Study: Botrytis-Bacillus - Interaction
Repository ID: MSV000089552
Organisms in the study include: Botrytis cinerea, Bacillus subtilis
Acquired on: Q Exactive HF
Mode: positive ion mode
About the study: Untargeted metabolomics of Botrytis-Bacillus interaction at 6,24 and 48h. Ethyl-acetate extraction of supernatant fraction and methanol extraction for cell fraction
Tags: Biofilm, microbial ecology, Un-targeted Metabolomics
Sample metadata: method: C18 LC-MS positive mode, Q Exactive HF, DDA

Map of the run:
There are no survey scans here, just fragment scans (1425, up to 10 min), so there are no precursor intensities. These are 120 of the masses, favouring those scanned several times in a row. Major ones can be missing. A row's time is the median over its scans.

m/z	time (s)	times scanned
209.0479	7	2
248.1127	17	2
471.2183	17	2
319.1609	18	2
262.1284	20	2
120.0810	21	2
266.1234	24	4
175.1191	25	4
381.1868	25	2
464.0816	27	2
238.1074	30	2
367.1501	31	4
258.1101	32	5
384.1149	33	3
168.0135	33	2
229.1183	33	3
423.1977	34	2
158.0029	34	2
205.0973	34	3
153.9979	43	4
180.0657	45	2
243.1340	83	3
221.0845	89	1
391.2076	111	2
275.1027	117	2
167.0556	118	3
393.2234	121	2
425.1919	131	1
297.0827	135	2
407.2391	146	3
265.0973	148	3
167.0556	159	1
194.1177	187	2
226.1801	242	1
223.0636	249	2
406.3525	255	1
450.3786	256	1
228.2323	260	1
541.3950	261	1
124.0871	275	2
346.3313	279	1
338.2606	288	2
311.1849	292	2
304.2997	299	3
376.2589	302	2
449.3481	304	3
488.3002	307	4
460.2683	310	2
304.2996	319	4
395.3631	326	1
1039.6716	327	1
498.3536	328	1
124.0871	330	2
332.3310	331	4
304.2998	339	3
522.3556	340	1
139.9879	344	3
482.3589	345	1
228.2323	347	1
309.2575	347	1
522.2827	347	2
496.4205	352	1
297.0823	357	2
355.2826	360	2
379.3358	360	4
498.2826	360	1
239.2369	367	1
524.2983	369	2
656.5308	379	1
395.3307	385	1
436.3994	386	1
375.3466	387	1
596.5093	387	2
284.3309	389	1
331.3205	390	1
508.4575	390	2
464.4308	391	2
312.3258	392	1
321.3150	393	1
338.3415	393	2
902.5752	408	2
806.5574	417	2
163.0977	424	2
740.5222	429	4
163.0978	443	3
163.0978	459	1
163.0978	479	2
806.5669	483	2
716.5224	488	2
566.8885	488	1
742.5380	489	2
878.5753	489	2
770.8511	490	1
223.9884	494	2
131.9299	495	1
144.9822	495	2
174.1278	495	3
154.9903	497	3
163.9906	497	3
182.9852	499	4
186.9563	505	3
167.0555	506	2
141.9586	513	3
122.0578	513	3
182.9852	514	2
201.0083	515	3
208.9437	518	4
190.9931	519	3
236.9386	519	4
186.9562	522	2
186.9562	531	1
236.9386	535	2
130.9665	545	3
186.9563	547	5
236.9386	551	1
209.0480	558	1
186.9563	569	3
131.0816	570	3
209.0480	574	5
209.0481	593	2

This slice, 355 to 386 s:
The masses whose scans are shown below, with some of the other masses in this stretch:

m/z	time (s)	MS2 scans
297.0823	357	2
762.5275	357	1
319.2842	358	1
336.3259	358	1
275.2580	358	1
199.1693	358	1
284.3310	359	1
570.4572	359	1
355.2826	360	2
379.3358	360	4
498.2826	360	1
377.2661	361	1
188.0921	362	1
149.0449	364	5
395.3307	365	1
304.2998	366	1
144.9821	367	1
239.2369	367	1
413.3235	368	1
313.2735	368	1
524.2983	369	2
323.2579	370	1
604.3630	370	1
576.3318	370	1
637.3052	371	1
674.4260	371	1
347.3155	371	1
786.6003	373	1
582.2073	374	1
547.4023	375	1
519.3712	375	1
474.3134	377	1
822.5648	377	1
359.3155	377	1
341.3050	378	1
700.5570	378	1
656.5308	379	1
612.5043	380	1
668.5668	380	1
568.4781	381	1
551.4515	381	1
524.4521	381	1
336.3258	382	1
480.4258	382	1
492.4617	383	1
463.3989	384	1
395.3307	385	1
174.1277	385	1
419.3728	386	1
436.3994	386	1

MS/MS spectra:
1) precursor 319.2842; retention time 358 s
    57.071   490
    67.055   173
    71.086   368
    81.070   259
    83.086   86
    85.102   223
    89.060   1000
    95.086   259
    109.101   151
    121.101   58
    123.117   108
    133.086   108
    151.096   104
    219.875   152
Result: Likely Triethylene Glycol Monododecyl Ether, CCCCCCCCCCCCOCCOCCOCCO or a close isomer (C18H38O4, [M+H]+). Likely class: Organooxygen compounds.
Peak assignments:
  57.071 = C4H9+
  67.055 = C5H7+
  71.086 = C5H11+
  81.070 = C6H9+
  83.086 = C6H11+
  85.102 = C6H13+
  95.086 = C7H11+
  109.101 = C8H13+
  121.101 = C9H13+
  123.117 = C9H15+
  151.096 = C6H15O4+

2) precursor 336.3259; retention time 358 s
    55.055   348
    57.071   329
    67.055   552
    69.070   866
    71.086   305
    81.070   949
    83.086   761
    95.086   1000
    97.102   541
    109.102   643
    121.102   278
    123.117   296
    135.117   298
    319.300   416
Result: Tentatively the lipid FA 22:2 amide (C22H41NO, [M+H]+).
Peak assignments:
  55.055 = C4H7+
  57.071 = C4H9+
  67.055 = C5H7+
  69.070 = C5H9+
  71.086 = C5H11+
  81.070 = C6H9+
  83.086 = C6H11+
  95.086 = C7H11+
  97.102 = C7H13+
  109.102 = C8H13+
  121.102 = C9H13+
  123.117 = C9H15+
  135.117 = C10H15+
  319.300 = C22H39O+ (loss of NH3)

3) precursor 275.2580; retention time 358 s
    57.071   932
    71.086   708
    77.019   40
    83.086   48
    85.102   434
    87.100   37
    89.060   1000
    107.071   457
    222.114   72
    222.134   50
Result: Likely 2-(2-dodecoxyethoxy)ethanol, CCCCCCCCCCCCOCCOCCO or a close isomer (C16H34O3, [M+H]+). Likely class: Organooxygen compounds.
Peak assignments:
  57.071 = C4H9+
  71.086 = C5H11+
  83.086 = C6H11+
  85.102 = C6H13+
  107.071 = C4H11O3+

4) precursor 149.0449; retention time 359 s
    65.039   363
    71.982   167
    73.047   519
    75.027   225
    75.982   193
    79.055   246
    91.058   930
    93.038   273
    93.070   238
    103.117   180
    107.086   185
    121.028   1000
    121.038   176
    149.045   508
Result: Low-mass fragments fit 79.055 C6H7+.

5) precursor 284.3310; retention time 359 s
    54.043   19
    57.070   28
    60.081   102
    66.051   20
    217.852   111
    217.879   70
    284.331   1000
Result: The ion is C19H42N+.

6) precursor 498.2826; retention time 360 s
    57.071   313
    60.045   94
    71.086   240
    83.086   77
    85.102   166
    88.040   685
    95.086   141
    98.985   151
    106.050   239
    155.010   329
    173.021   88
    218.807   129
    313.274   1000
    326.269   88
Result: Tentatively the lipid LPS 16:0 (C22H44NO9P, [M+H]+).
Peak assignments:
  57.071 = C4H9+
  60.045 = C2H6NO+
  71.086 = C5H11+
  83.086 = C6H11+
  85.102 = C6H13+
  88.040 = C3H6NO2+
  95.086 = C7H11+
  98.985 = H4O4P+
  106.050 = C3H8NO3+
  155.010 = C3H8O5P+
  173.021 = C3H10O6P+
  313.274 = C19H37O3+
  326.269 = C19H36NO3+

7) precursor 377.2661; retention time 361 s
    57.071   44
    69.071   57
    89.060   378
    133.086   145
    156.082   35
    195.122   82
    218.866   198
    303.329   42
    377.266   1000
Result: Likely the lipid MG 18:2 (C21H38O4, [M+Na]+). This ion alone may not settle the call.
Peak assignments:
  57.071 = C4H9+
  69.071 = C5H9+
  377.266 = C21H38NaO4+ (precursor)

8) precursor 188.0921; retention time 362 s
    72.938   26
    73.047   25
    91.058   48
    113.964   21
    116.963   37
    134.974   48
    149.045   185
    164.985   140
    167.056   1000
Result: Likely siloxane background ion.

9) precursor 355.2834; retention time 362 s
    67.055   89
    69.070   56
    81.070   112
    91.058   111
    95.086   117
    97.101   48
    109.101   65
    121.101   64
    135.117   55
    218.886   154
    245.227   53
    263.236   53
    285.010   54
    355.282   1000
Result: Low-mass fragments fit 121.101 C9H13+, 109.101 C8H13+, 97.101 C7H13+, 95.086 C7H11+, 81.070 C6H9+, 69.070 C5H9+, 67.055 C5H7+.

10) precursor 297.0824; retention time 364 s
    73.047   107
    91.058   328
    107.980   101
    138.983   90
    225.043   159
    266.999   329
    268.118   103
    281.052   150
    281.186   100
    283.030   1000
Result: Probably not a sample metabolite as such: iron adduct ion, FeC10H25O4S+.

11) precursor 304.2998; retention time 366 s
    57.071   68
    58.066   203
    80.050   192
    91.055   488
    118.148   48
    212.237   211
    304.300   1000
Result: [M]+ of C21H38N; a weak lead is Benzododecinium, CCCCCCCCCCCC[N+](C)(C)Cc1ccccc1 or something close to it.
Peak assignments:
  57.071 = C4H9+
  58.066 = C3H8N+
  80.050 = C5H6N+
  91.055 = C7H7+
  212.237 = C14H30N+ (loss of C7H8)
  304.300 = C21H38N+ (precursor)

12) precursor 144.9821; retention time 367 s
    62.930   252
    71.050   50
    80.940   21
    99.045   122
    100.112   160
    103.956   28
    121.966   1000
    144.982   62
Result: Likely inorganic or metal-containing ion.

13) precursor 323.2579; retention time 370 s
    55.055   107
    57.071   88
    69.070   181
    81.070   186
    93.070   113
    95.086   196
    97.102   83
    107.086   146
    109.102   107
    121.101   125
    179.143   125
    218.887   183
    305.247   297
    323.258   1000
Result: Ion C20H35O3+, likely [M+H]+ of C20H34O3; structure open. Likely class: Hydroxy acids and derivatives.
Possible structures for C20H34O3 [M+H]+ (probability):
  CCCc1oc(CCCCCCCCCCC(=O)O)c(C)c1C (19%)
  CCCCCc1oc(CCCCCCCCC(=O)O)c(C)c1C (10%)
  something else (71%)
Peak assignments:
  55.055 = C4H7+
  57.071 = C4H9+
  69.070 = C5H9+
  81.070 = C6H9+
  93.070 = C7H9+
  95.086 = C7H11+
  97.102 = C7H13+
  107.086 = C8H11+
  109.102 = C8H13+
  121.101 = C9H13+
  179.143 = C12H19O+
  323.258 = C20H35O3+ (precursor)

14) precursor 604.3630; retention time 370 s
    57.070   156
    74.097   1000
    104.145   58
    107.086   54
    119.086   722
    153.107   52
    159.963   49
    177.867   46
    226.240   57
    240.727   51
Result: Low-mass fragments fit 119.086 C9H11+, 107.086 C8H11+, 74.097 C4H12N+, 57.070 C4H9+.

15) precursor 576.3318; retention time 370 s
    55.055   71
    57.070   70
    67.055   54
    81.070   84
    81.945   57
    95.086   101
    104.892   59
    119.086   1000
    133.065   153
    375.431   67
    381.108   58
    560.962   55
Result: Ranked ion formulas (unconfirmed): C35H46NO6+ 0.69. Under C35H46NO6+: peaks explained: 133.065 C9H9O+, 119.086 C9H11+, 95.086 C7H11+, 81.070 C6H9+, 67.055 C5H7+, 57.070 C4H9+, 55.055 C4H7+.

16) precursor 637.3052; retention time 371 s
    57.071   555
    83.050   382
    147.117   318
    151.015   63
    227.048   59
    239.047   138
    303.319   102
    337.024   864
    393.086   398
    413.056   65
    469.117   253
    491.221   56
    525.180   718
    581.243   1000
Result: Tentatively CC(C)(C)c1ccc(OP2(=O)OCC3(CO2)COP(=O)(Oc2ccc(C(C)(C)C)cc2C(C)(C)C)OC3)c(C(C)(C)C)c1 (C33H50O8P2, [M+H]+). Likely class: Organic phosphoric acids and derivatives.
Possible structures for C33H50O8P2 [M+H]+ (probability):
  CC(C)(C)c1ccc(OP2(=O)OCC3(CO2)COP(=O)(Oc2ccc(C(C)(C)C)cc2C(C)(C)C)OC3)c(C(C)(C)C)c1 (64%)
  something else (36%)
Peak assignments:
  57.071 = C4H9+
  83.050 = C5H7O+
  147.117 = C11H15+
  151.015 = C4H8O4P+
  227.048 = C10H12O4P+
  239.047 = C11H12O4P+
  337.024 = C11H15O8P2+
  413.056 = C17H19O8P2+
  469.117 = C21H27O8P2+
  581.243 = C29H43O8P2+ (loss of C4H8)

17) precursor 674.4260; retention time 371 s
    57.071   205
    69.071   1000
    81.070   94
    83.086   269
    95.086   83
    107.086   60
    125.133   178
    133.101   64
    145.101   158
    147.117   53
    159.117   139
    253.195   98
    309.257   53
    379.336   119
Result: Ranked ion formulas (unconfirmed): C38H60NO9+ 0.69. The first would be C38H59NO9 as [M+H]+. Under C38H60NO9+: fragments: 379.336 C28H43+, 253.195 C19H25+, 159.117 C12H15+, 147.117 C11H15+, 145.101 C11H13+, 133.101 C10H13+, 125.133 C9H17+, 107.086 C8H11+, 95.086 C7H11+, 83.086 C6H11+, 81.070 C6H9+, 69.071 C5H9+, 57.071 C4H9+.

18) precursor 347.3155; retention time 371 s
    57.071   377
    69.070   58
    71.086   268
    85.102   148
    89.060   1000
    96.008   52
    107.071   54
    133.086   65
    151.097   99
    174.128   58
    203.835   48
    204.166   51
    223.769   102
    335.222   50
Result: [M+H]+ of C20H42O4; a weak lead is 2-[2-(2-tetradecoxyethoxy)ethoxy]ethanol, CCCCCCCCCCCCCCOCCOCCOCCO or something close to it. Likely class: Organooxygen compounds.
Peak assignments:
  57.071 = C4H9+
  69.070 = C5H9+
  71.086 = C5H11+
  85.102 = C6H13+
  107.071 = C4H11O3+
  151.097 = C6H15O4+

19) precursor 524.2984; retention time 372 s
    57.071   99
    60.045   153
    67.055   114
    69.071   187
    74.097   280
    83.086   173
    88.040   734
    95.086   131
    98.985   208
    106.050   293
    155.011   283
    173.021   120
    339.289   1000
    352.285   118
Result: The ion is C24H47NO9P+.
Peak assignments:
  57.071 = C4H9+
  60.045 = C2H6NO+
  67.055 = C5H7+
  69.071 = C5H9+
  74.097 = C4H12N+
  83.086 = C6H11+
  88.040 = C3H6NO2+
  95.086 = C7H11+
  98.985 = H4O4P+
  106.050 = C3H8NO3+
  155.011 = C3H8O5P+
  173.021 = C3H10O6P+
  352.285 = C21H38NO3+

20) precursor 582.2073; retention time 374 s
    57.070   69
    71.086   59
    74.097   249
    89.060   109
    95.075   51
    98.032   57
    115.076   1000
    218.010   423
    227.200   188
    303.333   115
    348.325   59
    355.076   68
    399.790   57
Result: Low-mass fragments fit 115.076 C6H11O2+, 89.060 C4H9O2+, 74.097 C4H12N+, 57.070 C4H9+.

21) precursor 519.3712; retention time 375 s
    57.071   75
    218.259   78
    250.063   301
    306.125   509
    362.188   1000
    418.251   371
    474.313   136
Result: Ranked ion formulas (unconfirmed): C30H52N2O3P+ 0.08.

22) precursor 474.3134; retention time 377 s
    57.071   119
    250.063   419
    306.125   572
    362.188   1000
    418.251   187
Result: Ion formula probably C28H45NO3P+. Likely class: Benzene and substituted derivatives.
Possible structures for C28H44NO3P [M+H]+ (probability):
  CC(C)(C)c1ccc(OP(N)(=O)Oc2ccc(C(C)(C)C)cc2C(C)(C)C)c(C(C)(C)C)c1 (in silico) (18%)
  something else (82%)
Peak assignments:
  57.071 = C4H9+
  250.063 = C12H13NO3P+
  306.125 = C16H21NO3P+
  362.188 = C20H29NO3P+
  418.251 = C24H37NO3P+ (loss of C4H8)

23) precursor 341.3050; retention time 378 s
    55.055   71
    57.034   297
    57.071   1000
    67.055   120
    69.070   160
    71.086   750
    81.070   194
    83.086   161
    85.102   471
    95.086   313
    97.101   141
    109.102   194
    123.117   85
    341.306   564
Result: Likely the lipid MG 18:0 (C21H42O4, [M+H-H2O]+).
Peak assignments:
  55.055 = C4H7+
  57.034 = C3H5O+
  57.071 = C4H9+
  67.055 = C5H7+
  69.070 = C5H9+
  71.086 = C5H11+
  81.070 = C6H9+
  83.086 = C6H11+
  85.102 = C6H13+
  95.086 = C7H11+
  97.101 = C7H13+
  109.102 = C8H13+
  123.117 = C9H15+
  341.306 = C21H41O3+ (precursor)

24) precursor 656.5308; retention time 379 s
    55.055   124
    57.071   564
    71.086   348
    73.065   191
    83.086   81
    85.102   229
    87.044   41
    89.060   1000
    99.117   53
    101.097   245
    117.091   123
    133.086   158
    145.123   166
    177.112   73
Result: Likely CCCCCCCCCCCCCCCCOCCOCCOCCOCCOCCOCCOCCOCCOCCO or a close isomer (C34H70O10, [M+NH4]+). Likely class: Organooxygen compounds.
Peak assignments:
  55.055 = C4H7+
  57.071 = C4H9+
  71.086 = C5H11+
  73.065 = C4H9O+
  83.086 = C6H11+
  85.102 = C6H13+
  87.044 = C4H7O2+
  99.117 = C7H15+
  101.097 = C6H13O+
  117.091 = C6H13O2+
  145.123 = C8H17O2+

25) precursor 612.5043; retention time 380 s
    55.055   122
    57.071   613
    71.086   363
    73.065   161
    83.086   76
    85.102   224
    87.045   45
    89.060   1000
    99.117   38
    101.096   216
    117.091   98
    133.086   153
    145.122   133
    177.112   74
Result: [M+NH4]+ of C32H66O9; a weak lead is CCCCCCCCCCCCOCCOCCOCCOCCOCCOCCOCCOCCOCCCC or something close to it. Likely class: Organooxygen compounds.
Peak assignments:
  55.055 = C4H7+
  57.071 = C4H9+
  71.086 = C5H11+
  73.065 = C4H9O+
  83.086 = C6H11+
  85.102 = C6H13+
  87.045 = C4H7O2+
  101.096 = C6H13O+
  117.091 = C6H13O2+
  145.122 = C8H17O2+

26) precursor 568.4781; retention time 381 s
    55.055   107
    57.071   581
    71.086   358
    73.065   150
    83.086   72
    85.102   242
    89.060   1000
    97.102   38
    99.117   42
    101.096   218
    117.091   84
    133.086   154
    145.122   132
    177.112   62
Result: [M+NH4]+ of C30H62O8; a weak lead is CCCCCCCCCCCCOCCOCCOCCOCCOCCOCCOCCOCCCC or something close to it.
Peak assignments:
  55.055 = C4H7+
  57.071 = C4H9+
  71.086 = C5H11+
  73.065 = C4H9O+
  83.086 = C6H11+
  85.102 = C6H13+
  99.117 = C7H15+
  101.096 = C6H13O+
  117.091 = C6H13O2+
  145.122 = C8H17O2+

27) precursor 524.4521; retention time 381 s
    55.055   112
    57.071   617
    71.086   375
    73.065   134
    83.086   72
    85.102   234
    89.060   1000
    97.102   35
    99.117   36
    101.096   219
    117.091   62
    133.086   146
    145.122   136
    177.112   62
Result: [M+NH4]+ of C28H58O7; a weak lead is CCCCCCCCCCCCCCCCOCCOCCOCCOCCOCCOCCO or something close to it. Likely class: Organooxygen compounds.
Peak assignments:
  55.055 = C4H7+
  57.071 = C4H9+
  71.086 = C5H11+
  73.065 = C4H9O+
  83.086 = C6H11+
  85.102 = C6H13+
  101.096 = C6H13O+
  117.091 = C6H13O2+
  145.122 = C8H17O2+

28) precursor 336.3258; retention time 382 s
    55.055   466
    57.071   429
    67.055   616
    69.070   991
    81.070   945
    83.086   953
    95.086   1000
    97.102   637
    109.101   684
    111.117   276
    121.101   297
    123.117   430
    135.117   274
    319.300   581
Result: Tentatively the lipid FA 22:2 amide (C22H41NO, [M+H]+).
Peak assignments:
  55.055 = C4H7+
  57.071 = C4H9+
  67.055 = C5H7+
  69.070 = C5H9+
  81.070 = C6H9+
  83.086 = C6H11+
  95.086 = C7H11+
  97.102 = C7H13+
  109.101 = C8H13+
  111.117 = C8H15+
  121.101 = C9H13+
  123.117 = C9H15+
  135.117 = C10H15+
  319.300 = C22H39O+ (loss of NH3)

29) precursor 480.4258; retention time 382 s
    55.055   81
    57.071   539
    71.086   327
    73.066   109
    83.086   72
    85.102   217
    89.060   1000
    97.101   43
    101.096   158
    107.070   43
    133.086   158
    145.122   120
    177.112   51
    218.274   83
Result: [M+NH4]+ of C26H54O6; a weak lead is CCCCCCCCCCCCOCCOCCOCCOCCOCCOCCCC or something close to it. Likely class: Organooxygen compounds.
Peak assignments:
  55.055 = C4H7+
  57.071 = C4H9+
  71.086 = C5H11+
  73.066 = C4H9O+
  83.086 = C6H11+
  85.102 = C6H13+
  97.101 = C7H13+
  101.096 = C6H13O+
  107.070 = C4H11O3+
  145.122 = C8H17O2+

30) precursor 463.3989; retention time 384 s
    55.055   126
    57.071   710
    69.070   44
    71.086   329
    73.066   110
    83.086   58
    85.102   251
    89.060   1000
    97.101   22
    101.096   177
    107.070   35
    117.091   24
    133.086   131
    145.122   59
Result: Elutes with scan 29, and the two masses fit one molecule, C26H54O6, as [M+NH4]+ there and [M+H]+ here. [M+H]+ of C26H54O6; a weak lead is CCCCCCCCCCCCOCCOCCOCCOCCOCCOCCCC or something close to it. Likely class: Organooxygen compounds.
Peak assignments:
  55.055 = C4H7+
  57.071 = C4H9+
  69.070 = C5H9+
  71.086 = C5H11+
  73.066 = C4H9O+
  83.086 = C6H11+
  85.102 = C6H13+
  101.096 = C6H13O+
  145.122 = C8H17O2+

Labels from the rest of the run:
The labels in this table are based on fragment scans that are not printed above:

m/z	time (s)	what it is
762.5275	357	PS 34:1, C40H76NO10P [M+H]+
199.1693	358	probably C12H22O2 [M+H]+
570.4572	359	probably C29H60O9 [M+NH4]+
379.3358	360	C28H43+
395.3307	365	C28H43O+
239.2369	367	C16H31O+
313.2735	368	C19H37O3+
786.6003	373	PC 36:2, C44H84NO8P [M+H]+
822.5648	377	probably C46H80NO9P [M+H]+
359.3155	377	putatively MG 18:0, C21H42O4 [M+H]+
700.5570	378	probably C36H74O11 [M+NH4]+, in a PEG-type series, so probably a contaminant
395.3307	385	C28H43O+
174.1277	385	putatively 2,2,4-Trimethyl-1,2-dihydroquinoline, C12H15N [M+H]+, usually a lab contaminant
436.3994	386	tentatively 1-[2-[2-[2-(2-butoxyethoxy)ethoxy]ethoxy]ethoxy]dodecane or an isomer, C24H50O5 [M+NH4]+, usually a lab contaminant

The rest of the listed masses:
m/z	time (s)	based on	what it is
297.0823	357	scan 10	probably an iron adduct ion
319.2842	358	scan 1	likely Triethylene Glycol Monododecyl Ether or an isomer, C18H38O4 [M+H]+, usually a lab contaminant
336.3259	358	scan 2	tentatively FA 22:2 amide, C22H41NO [M+H]+, usually a lab contaminant
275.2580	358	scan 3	likely 2-(2-dodecoxyethoxy)ethanol or an isomer, C16H34O3 [M+H]+, usually a lab contaminant
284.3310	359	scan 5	probably C19H42N+
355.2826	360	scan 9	unlabelled
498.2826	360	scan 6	tentatively LPS 16:0, C22H44NO9P [M+H]+
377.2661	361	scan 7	likely MG 18:2, C21H38O4 [M+Na]+
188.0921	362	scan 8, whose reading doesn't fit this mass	unlabelled
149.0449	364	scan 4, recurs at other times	unlabelled (perhaps background, or a peak's tail)
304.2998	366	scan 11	tentatively Benzododecinium or an isomer, C21H38N [M]+, usually a lab contaminant
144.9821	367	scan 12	probably an inorganic or metal-containing ion
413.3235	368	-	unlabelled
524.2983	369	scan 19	C24H47NO9P+
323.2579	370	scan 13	probably C20H34O3 [M+H]+
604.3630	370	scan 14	unlabelled
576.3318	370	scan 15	unlabelled
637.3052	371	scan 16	tentatively CC(C)(C)c1ccc(OP2(=O)OCC3(CO2)COP(=O)(Oc2ccc(C(C)(C)C)cc2C(C)(C)C)OC3)c(C(C)(C)C)c1, C33H50O8P2 [M+H]+, usually a lab contaminant
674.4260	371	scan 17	unlabelled
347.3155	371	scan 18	tentatively 2-[2-(2-tetradecoxyethoxy)ethoxy]ethanol or an isomer, C20H42O4 [M+H]+, usually a lab contaminant
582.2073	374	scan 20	unlabelled
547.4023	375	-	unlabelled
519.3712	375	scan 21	unlabelled
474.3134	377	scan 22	tentatively C28H45NO3P+
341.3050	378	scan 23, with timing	probably [M+H-H2O]+ of the molecule that gives 359.3155 (putatively MG 18:0)
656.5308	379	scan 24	likely CCCCCCCCCCCCCCCCOCCOCCOCCOCCOCCOCCOCCOCCOCCO or an isomer, C34H70O10 [M+NH4]+, usually a lab contaminant
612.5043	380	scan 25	tentatively CCCCCCCCCCCCOCCOCCOCCOCCOCCOCCOCCOCCOCCCC or an isomer, C32H66O9 [M+NH4]+, usually a lab contaminant
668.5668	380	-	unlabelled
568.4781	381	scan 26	tentatively CCCCCCCCCCCCOCCOCCOCCOCCOCCOCCOCCOCCCC or an isomer, C30H62O8 [M+NH4]+, usually a lab contaminant
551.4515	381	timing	probably [M+H]+ of the molecule that gives 568.4781 (tentatively CCCCCCCCCCCCOCCOCCOCCOCCOCCOCCOCCOCCCC or an isomer), usually a lab contaminant
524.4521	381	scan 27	tentatively CCCCCCCCCCCCCCCCOCCOCCOCCOCCOCCOCCO or an isomer, C28H58O7 [M+NH4]+, usually a lab contaminant
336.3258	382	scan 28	tentatively FA 22:2 amide, C22H41NO [M+H]+, usually a lab contaminant
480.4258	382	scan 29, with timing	probably [M+NH4]+ of the molecule that gives 463.3989 (tentatively CCCCCCCCCCCCOCCOCCOCCOCCOCCOCCCC or an isomer), usually a lab contaminant
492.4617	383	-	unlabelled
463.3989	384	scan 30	tentatively CCCCCCCCCCCCOCCOCCOCCOCCOCCOCCCC or an isomer, C26H54O6 [M+H]+, usually a lab contaminant
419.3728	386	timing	probably [M+H]+ of the molecule that gives 436.3994 (C24H50O5), usually a lab contaminant

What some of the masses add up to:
- At 377 s, 2 masses probably come from one molecule, putatively MG 18:0 (C21H42O4): 359.3155 [M+H]+ and 341.3050 [M+H-H2O]+.
- At 381 s, 2 masses probably come from one molecule, tentatively CCCCCCCCCCCCOCCOCCOCCOCCOCCOCCOCCOCCCC or an isomer (C30H62O8), usually a lab contaminant: 568.4781 [M+NH4]+ and 551.4515 [M+H]+.
- At 384 s, 2 masses probably come from one molecule, tentatively CCCCCCCCCCCCOCCOCCOCCOCCOCCOCCCC or an isomer (C26H54O6), usually a lab contaminant: 463.3989 [M+H]+ and 480.4258 [M+NH4]+.
- At 386 s, 2 masses probably come from one molecule, tentatively 1-[2-[2-[2-(2-butoxyethoxy)ethoxy]ethoxy]ethoxy]dodecane or an isomer (C24H50O5), usually a lab contaminant: 436.3994 [M+NH4]+ and 419.3728 [M+H]+.